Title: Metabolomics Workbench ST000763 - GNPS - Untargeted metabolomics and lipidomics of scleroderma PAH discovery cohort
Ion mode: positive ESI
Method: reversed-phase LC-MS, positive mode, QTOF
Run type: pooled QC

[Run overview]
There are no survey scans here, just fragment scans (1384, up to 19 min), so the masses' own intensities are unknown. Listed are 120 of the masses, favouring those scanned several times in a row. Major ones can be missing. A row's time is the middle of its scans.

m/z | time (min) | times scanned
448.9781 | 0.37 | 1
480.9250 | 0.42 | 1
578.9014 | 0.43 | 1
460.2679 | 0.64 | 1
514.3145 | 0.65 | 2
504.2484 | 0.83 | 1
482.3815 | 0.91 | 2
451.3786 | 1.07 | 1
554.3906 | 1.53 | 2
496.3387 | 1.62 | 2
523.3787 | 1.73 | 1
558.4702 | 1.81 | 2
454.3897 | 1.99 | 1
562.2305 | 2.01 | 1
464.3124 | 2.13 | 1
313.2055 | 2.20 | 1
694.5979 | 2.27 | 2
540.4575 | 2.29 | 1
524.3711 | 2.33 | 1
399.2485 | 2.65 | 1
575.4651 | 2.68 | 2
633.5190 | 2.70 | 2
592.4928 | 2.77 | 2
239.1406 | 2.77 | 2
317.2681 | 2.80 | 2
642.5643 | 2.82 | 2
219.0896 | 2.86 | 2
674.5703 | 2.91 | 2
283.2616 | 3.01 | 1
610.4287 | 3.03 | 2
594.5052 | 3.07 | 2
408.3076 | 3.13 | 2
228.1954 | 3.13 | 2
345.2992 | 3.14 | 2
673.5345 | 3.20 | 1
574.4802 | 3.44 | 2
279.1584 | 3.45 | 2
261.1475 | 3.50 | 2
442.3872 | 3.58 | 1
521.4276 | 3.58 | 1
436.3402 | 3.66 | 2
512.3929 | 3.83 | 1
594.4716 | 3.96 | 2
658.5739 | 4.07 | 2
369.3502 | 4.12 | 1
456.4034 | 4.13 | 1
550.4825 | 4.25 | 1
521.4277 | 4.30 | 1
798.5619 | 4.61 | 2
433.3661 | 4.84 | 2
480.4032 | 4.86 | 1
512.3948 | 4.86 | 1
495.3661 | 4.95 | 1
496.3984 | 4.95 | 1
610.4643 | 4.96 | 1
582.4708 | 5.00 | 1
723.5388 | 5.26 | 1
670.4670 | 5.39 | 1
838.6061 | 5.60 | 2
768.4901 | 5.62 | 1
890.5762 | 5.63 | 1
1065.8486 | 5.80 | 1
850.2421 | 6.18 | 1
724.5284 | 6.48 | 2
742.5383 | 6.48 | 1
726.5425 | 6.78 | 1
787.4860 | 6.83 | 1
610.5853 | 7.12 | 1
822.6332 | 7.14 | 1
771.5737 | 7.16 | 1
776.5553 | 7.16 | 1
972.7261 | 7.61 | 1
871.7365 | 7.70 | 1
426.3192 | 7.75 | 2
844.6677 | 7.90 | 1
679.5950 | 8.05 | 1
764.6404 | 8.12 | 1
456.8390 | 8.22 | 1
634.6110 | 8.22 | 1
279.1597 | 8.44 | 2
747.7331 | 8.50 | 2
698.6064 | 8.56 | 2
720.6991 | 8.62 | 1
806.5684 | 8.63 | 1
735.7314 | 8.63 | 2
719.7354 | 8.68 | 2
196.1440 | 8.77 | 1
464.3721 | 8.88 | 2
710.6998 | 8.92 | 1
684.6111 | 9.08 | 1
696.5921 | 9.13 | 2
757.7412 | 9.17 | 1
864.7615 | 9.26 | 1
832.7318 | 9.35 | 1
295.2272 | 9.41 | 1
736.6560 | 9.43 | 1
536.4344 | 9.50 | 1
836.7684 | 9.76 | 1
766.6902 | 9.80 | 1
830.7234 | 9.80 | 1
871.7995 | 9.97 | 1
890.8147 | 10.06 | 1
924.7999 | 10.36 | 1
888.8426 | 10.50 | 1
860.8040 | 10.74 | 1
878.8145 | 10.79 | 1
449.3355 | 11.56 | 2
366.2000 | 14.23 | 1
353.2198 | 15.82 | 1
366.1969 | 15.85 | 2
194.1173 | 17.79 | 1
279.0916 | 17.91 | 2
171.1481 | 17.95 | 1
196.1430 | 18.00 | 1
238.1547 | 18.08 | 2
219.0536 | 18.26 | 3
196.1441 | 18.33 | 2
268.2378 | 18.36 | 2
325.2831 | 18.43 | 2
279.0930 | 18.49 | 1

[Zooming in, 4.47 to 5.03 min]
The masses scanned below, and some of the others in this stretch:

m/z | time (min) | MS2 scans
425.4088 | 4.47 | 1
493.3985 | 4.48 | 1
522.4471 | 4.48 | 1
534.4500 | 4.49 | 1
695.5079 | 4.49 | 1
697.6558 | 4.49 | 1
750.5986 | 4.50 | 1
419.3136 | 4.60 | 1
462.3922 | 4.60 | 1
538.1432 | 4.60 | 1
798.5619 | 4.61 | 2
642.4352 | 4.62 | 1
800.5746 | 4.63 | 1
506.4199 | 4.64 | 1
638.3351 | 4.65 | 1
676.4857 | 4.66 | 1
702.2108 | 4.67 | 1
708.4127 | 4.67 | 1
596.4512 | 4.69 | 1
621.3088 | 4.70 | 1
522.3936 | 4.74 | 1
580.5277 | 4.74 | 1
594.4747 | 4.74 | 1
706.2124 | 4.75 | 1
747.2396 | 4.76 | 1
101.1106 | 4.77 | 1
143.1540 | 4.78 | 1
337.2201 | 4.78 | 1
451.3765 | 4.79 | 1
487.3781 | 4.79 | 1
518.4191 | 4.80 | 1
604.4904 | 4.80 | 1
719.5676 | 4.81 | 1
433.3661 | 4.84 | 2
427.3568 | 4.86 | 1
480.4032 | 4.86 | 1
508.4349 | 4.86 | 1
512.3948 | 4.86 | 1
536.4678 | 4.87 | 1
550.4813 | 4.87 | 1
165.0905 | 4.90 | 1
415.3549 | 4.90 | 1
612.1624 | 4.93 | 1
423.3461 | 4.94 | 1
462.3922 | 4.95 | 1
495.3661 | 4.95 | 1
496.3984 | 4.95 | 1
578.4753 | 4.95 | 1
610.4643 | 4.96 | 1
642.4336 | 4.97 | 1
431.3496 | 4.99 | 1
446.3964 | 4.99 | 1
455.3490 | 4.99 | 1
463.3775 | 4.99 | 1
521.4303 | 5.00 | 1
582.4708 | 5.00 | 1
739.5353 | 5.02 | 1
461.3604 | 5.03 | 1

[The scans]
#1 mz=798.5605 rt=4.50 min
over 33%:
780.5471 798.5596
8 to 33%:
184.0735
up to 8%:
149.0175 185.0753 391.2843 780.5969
Ion formula probably C44H81NO9P+. This scan alone may not settle the call.

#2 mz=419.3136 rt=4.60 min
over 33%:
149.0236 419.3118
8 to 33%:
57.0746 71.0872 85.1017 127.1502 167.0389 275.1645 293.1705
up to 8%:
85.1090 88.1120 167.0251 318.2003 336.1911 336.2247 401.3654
By mass alone: 85.1017 C6H13+. Ranked ion formulas (unconfirmed): C26H43O4+, score 0.08. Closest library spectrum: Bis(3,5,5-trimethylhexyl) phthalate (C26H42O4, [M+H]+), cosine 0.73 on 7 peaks; too weak to name it.

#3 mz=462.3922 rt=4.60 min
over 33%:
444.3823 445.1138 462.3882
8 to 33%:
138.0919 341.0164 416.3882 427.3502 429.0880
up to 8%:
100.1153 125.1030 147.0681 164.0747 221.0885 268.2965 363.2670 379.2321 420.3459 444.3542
Mass differences fit H2O to 444.3823, CH2O2 to 416.3882. By mass alone: 138.0919 C8H12NO+. No confident formula. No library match.

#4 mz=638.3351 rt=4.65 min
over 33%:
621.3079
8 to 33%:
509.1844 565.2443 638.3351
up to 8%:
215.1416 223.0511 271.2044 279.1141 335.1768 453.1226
Ion formula probably C33H54NO7P2+.
Chance of each structure for C33H50O7P2 [M+NH4]+: CC(C)(C)c1ccc(OP2OCC3(CO2)COP(=O)(Oc2ccc(C(C)(C)C)cc2C(C)(C)C)OC3)c(C(C)(C)C)c1 (39%); something else (61%)
Peaks: 453.1226: C21H27O7P2+; 509.1844: C25H35O7P2+; 621.3079: C33H51O7P2+ (loss of NH3); 638.3351: precursor

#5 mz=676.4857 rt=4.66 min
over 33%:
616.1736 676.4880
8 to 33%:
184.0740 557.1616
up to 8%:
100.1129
Ion formula probably C36H71NO8P+.

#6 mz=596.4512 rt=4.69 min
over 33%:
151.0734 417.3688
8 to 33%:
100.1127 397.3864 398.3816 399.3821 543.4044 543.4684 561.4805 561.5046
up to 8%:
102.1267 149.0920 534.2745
Ion formula C34H62NO7+; adduct and structure open. This scan alone may not settle the call.

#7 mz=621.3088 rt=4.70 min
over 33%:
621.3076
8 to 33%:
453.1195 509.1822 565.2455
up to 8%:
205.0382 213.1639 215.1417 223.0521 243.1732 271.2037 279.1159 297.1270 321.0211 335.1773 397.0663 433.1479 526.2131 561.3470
Ion formula probably C33H51O7P2+. This scan alone may not settle the call.

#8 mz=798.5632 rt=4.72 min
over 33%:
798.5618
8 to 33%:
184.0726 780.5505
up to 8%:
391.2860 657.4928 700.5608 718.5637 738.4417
Ion C44H81NO9P+, likely [M+H]+ of C44H80NO9P; structure open. Likely class: Glycerophospholipids.
Peaks: 184.0726: C5H15NO4P+; 391.2860: C24H39O4+; 780.5505: C44H79NO8P+ (loss of H2O); 798.5618: precursor

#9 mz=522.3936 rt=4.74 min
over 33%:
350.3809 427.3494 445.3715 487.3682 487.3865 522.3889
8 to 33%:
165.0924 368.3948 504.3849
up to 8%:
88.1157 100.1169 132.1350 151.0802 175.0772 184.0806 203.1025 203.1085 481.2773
Ion formula probably C27H57NO6P+. This scan alone may not settle the call.

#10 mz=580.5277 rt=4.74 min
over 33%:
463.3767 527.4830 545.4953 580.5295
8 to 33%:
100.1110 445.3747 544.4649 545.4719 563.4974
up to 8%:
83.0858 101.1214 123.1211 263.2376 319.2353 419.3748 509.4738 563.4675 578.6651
Ion formula probably C36H70NO4+.

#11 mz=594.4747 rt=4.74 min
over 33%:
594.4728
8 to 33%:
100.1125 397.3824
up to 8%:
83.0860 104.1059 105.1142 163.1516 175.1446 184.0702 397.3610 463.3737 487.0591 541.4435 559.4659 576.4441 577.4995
By mass alone: 100.1125 C6H14N+, 83.0860 C6H11+. No confident formula. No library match.

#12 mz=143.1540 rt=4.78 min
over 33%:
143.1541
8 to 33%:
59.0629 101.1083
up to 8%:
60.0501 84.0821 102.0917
Ion C8H19N2+, likely [M+H]+ of C8H18N2; structure open.

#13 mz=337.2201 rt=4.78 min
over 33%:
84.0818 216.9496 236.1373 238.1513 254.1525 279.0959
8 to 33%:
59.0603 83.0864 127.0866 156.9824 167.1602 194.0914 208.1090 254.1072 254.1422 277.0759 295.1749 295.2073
Mass differences fit C3H6 to 295.1749. By mass alone: 84.0818 C5H10N+, 83.0864 C6H11+, 59.0603 C2H7N2+. No confident formula. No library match.

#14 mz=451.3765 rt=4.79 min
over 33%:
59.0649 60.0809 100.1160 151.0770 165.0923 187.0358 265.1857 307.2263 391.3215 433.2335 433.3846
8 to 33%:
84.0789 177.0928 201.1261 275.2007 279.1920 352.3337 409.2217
By mass alone: 165.0923 C10H13O2+, 60.0809 C3H10N+. No confident formula. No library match.

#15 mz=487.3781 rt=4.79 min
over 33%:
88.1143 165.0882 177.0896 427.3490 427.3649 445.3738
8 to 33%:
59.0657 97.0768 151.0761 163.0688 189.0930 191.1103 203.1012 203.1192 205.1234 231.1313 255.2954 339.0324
Ion formula probably C31H51O4+.

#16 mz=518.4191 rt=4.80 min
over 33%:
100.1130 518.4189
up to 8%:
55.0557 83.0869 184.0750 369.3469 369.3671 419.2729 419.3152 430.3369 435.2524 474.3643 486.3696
Ranked ion formulas (unconfirmed): C32H56NO4+, score 0.62. Assuming C32H56NO4+: peaks explained: 419.3152 C26H43O4+, 100.1130 C6H14N+. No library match.

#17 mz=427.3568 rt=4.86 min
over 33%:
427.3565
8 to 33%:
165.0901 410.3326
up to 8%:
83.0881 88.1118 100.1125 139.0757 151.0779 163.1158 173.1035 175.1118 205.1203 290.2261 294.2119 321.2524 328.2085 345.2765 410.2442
Ion C29H47O2+, likely [M+H]+ of C29H46O2; structure open.

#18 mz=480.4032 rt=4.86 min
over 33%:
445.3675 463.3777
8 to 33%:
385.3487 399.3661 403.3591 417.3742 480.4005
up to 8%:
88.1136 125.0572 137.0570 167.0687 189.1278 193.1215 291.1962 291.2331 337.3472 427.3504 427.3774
Ion formula C29H54NO4+; adduct and structure open.
Peaks: 189.1278: C13H17O+; 337.3472: C23H45O+; 385.3487: C27H45O+; 403.3591: C27H47O2+ (loss of C2H7NO2); 417.3742: C28H49O2+ (loss of CH5NO2); 445.3675: C29H49O3+ (loss of H2O + NH3); 463.3777: C29H51O4+ (loss of NH3); 480.4005: precursor

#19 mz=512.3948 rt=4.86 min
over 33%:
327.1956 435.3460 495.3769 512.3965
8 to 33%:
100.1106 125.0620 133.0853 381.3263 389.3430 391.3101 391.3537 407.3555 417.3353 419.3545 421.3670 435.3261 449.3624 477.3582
Ion formula C29H54NO6+; adduct and structure open. This scan alone may not settle the call.
Peaks: 389.3430: C26H45O2+; 391.3101: C24H41NO3+•; 417.3353: C27H45O3+; 419.3545: C27H47O3+ (loss of C2H7NO3); 421.3670: C27H49O3+ (loss of C2H5NO3); 435.3460: C27H47O4+ (loss of C2H7NO2); 449.3624: C28H49O4+ (loss of CH5NO2); 477.3582: C29H49O5+ (loss of H2O + NH3); 512.3965: precursor

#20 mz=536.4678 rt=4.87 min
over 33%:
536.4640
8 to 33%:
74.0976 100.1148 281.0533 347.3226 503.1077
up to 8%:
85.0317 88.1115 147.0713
By mass alone: 88.1115 C5H14N+, 74.0976 C4H12N+. No confident formula. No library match.

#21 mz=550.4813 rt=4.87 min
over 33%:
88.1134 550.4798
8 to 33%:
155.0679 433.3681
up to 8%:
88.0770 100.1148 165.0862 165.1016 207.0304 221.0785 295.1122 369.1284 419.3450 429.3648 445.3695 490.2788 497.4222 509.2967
Ion formula probably C34H64NO4+. The call may need more than this one scan.

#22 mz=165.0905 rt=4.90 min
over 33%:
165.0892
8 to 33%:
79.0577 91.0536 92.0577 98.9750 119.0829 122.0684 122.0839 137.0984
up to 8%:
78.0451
Ion formula probably C10H13O2+. May be an in-source fragment.

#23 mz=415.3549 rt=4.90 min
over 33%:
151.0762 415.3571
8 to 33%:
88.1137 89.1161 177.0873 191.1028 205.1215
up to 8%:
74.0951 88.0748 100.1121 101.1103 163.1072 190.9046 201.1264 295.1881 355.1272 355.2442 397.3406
Ion formula C28H47O2+; adduct and structure open. This scan alone may not settle the call.

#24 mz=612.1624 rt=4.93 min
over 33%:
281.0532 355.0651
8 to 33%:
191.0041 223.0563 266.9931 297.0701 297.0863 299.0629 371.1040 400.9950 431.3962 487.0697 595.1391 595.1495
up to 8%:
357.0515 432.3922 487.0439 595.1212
Reads as siloxane background ion.

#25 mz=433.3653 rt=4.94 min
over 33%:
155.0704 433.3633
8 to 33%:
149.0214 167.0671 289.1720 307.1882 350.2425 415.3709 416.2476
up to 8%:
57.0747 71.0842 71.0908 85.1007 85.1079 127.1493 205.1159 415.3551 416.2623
Mass differences fit H2O to 415.3551. By mass alone: 127.1493 C9H19+, 85.1007 C6H13+. No confident formula. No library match.

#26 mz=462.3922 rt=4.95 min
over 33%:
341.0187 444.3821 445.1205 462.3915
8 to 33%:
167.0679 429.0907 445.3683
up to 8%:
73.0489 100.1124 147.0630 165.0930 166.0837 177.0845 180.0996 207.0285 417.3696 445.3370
Ion formula probably C29H52NO3+. This ion alone may not settle the call.

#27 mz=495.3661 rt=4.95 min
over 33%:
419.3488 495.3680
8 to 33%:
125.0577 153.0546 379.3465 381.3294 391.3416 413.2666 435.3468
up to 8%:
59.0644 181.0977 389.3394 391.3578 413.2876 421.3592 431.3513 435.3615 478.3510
Mass differences fit C2H4O2 to 435.3468. No confident formula. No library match.

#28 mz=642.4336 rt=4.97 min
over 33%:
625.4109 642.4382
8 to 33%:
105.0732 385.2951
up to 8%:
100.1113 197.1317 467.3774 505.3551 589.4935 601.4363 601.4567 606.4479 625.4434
Ion formula probably C38H60NO7+.
Chance of each structure for C38H56O7 [M+NH4]+: CCCCCCCCCCCCCCCC(=O)OCC(O)C1OC(c2ccc(C)cc2)OC2COC(c3ccc(C)cc3)OC21 (in silico) (10%); something else (90%)
Peaks: 385.2951: C22H41O5+; 625.4109: C38H57O7+ (loss of NH3); 642.4382: precursor

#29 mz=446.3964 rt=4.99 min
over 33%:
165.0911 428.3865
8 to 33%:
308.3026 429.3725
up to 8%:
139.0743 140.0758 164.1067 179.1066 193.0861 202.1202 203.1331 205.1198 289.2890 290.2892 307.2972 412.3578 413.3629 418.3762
Mass differences fit NH3 to 429.3725, H2O to 428.3865. Ranked ion formulas (unconfirmed): C29H52NO2+, score 0.89. The first would be C29H51NO2 as [M+H]+. Assuming C29H52NO2+: assigned ions: 429.3725 C29H49O2+, 428.3865 C29H50NO+, 165.0911 C10H13O2+. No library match.

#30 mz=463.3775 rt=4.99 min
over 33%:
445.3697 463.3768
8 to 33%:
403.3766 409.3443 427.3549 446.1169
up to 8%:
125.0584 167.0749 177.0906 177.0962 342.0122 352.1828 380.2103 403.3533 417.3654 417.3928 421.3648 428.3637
Ion formula probably C29H51O4+.

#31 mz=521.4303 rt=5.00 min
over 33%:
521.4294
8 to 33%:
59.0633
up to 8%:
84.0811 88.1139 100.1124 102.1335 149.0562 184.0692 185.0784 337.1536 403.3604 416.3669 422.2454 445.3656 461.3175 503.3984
Ion formula probably C31H57N2O4+. This ion alone may not settle the call.

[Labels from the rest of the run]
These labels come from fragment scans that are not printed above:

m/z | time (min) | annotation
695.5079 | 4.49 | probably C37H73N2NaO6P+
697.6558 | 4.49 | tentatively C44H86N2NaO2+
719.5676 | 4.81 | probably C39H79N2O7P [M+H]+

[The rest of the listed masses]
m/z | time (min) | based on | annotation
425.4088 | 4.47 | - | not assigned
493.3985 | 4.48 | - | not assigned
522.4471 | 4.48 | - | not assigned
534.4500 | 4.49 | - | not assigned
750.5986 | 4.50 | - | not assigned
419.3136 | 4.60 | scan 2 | not assigned
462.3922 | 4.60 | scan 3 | not assigned
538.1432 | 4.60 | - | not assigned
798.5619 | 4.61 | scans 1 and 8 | probably C44H80NO9P [M+H]+
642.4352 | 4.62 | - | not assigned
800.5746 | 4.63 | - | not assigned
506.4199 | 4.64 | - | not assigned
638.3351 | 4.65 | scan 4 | tentatively C33H54NO7P2+
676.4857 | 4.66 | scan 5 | tentatively C36H71NO8P+
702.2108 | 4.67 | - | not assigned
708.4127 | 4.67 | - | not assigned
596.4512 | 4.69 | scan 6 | probably C34H62NO7+
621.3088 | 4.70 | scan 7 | tentatively C33H51O7P2+
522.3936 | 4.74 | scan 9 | tentatively C27H57NO6P+
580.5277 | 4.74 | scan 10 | tentatively C36H70NO4+
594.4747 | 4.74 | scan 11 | not assigned
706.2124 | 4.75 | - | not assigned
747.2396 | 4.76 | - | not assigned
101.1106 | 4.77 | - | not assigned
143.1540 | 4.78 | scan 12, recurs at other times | probably C8H18N2 [M+H]+ (perhaps background, or a peak's tail)
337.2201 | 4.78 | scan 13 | not assigned
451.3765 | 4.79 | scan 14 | not assigned
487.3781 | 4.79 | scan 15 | tentatively C31H51O4+
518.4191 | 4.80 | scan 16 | not assigned
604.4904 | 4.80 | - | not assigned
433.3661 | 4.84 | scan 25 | not assigned
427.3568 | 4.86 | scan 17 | probably C29H46O2 [M+H]+
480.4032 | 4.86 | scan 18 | C29H54NO4+
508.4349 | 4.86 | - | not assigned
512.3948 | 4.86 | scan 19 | probably C29H54NO6+
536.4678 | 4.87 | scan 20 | not assigned
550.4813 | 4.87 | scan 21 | tentatively C34H64NO4+
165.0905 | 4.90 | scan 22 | tentatively C10H13O2+
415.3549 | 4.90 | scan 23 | probably C28H47O2+
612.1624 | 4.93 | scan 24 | probably a siloxane background ion
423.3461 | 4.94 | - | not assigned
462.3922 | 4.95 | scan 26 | tentatively C29H52NO3+
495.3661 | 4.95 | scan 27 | not assigned
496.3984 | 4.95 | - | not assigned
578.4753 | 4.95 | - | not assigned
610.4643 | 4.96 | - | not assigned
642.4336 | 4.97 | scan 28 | tentatively C38H60NO7+
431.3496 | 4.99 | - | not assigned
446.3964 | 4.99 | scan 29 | not assigned
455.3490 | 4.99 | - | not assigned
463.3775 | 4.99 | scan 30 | tentatively C29H51O4+
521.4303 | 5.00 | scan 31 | tentatively C31H57N2O4+
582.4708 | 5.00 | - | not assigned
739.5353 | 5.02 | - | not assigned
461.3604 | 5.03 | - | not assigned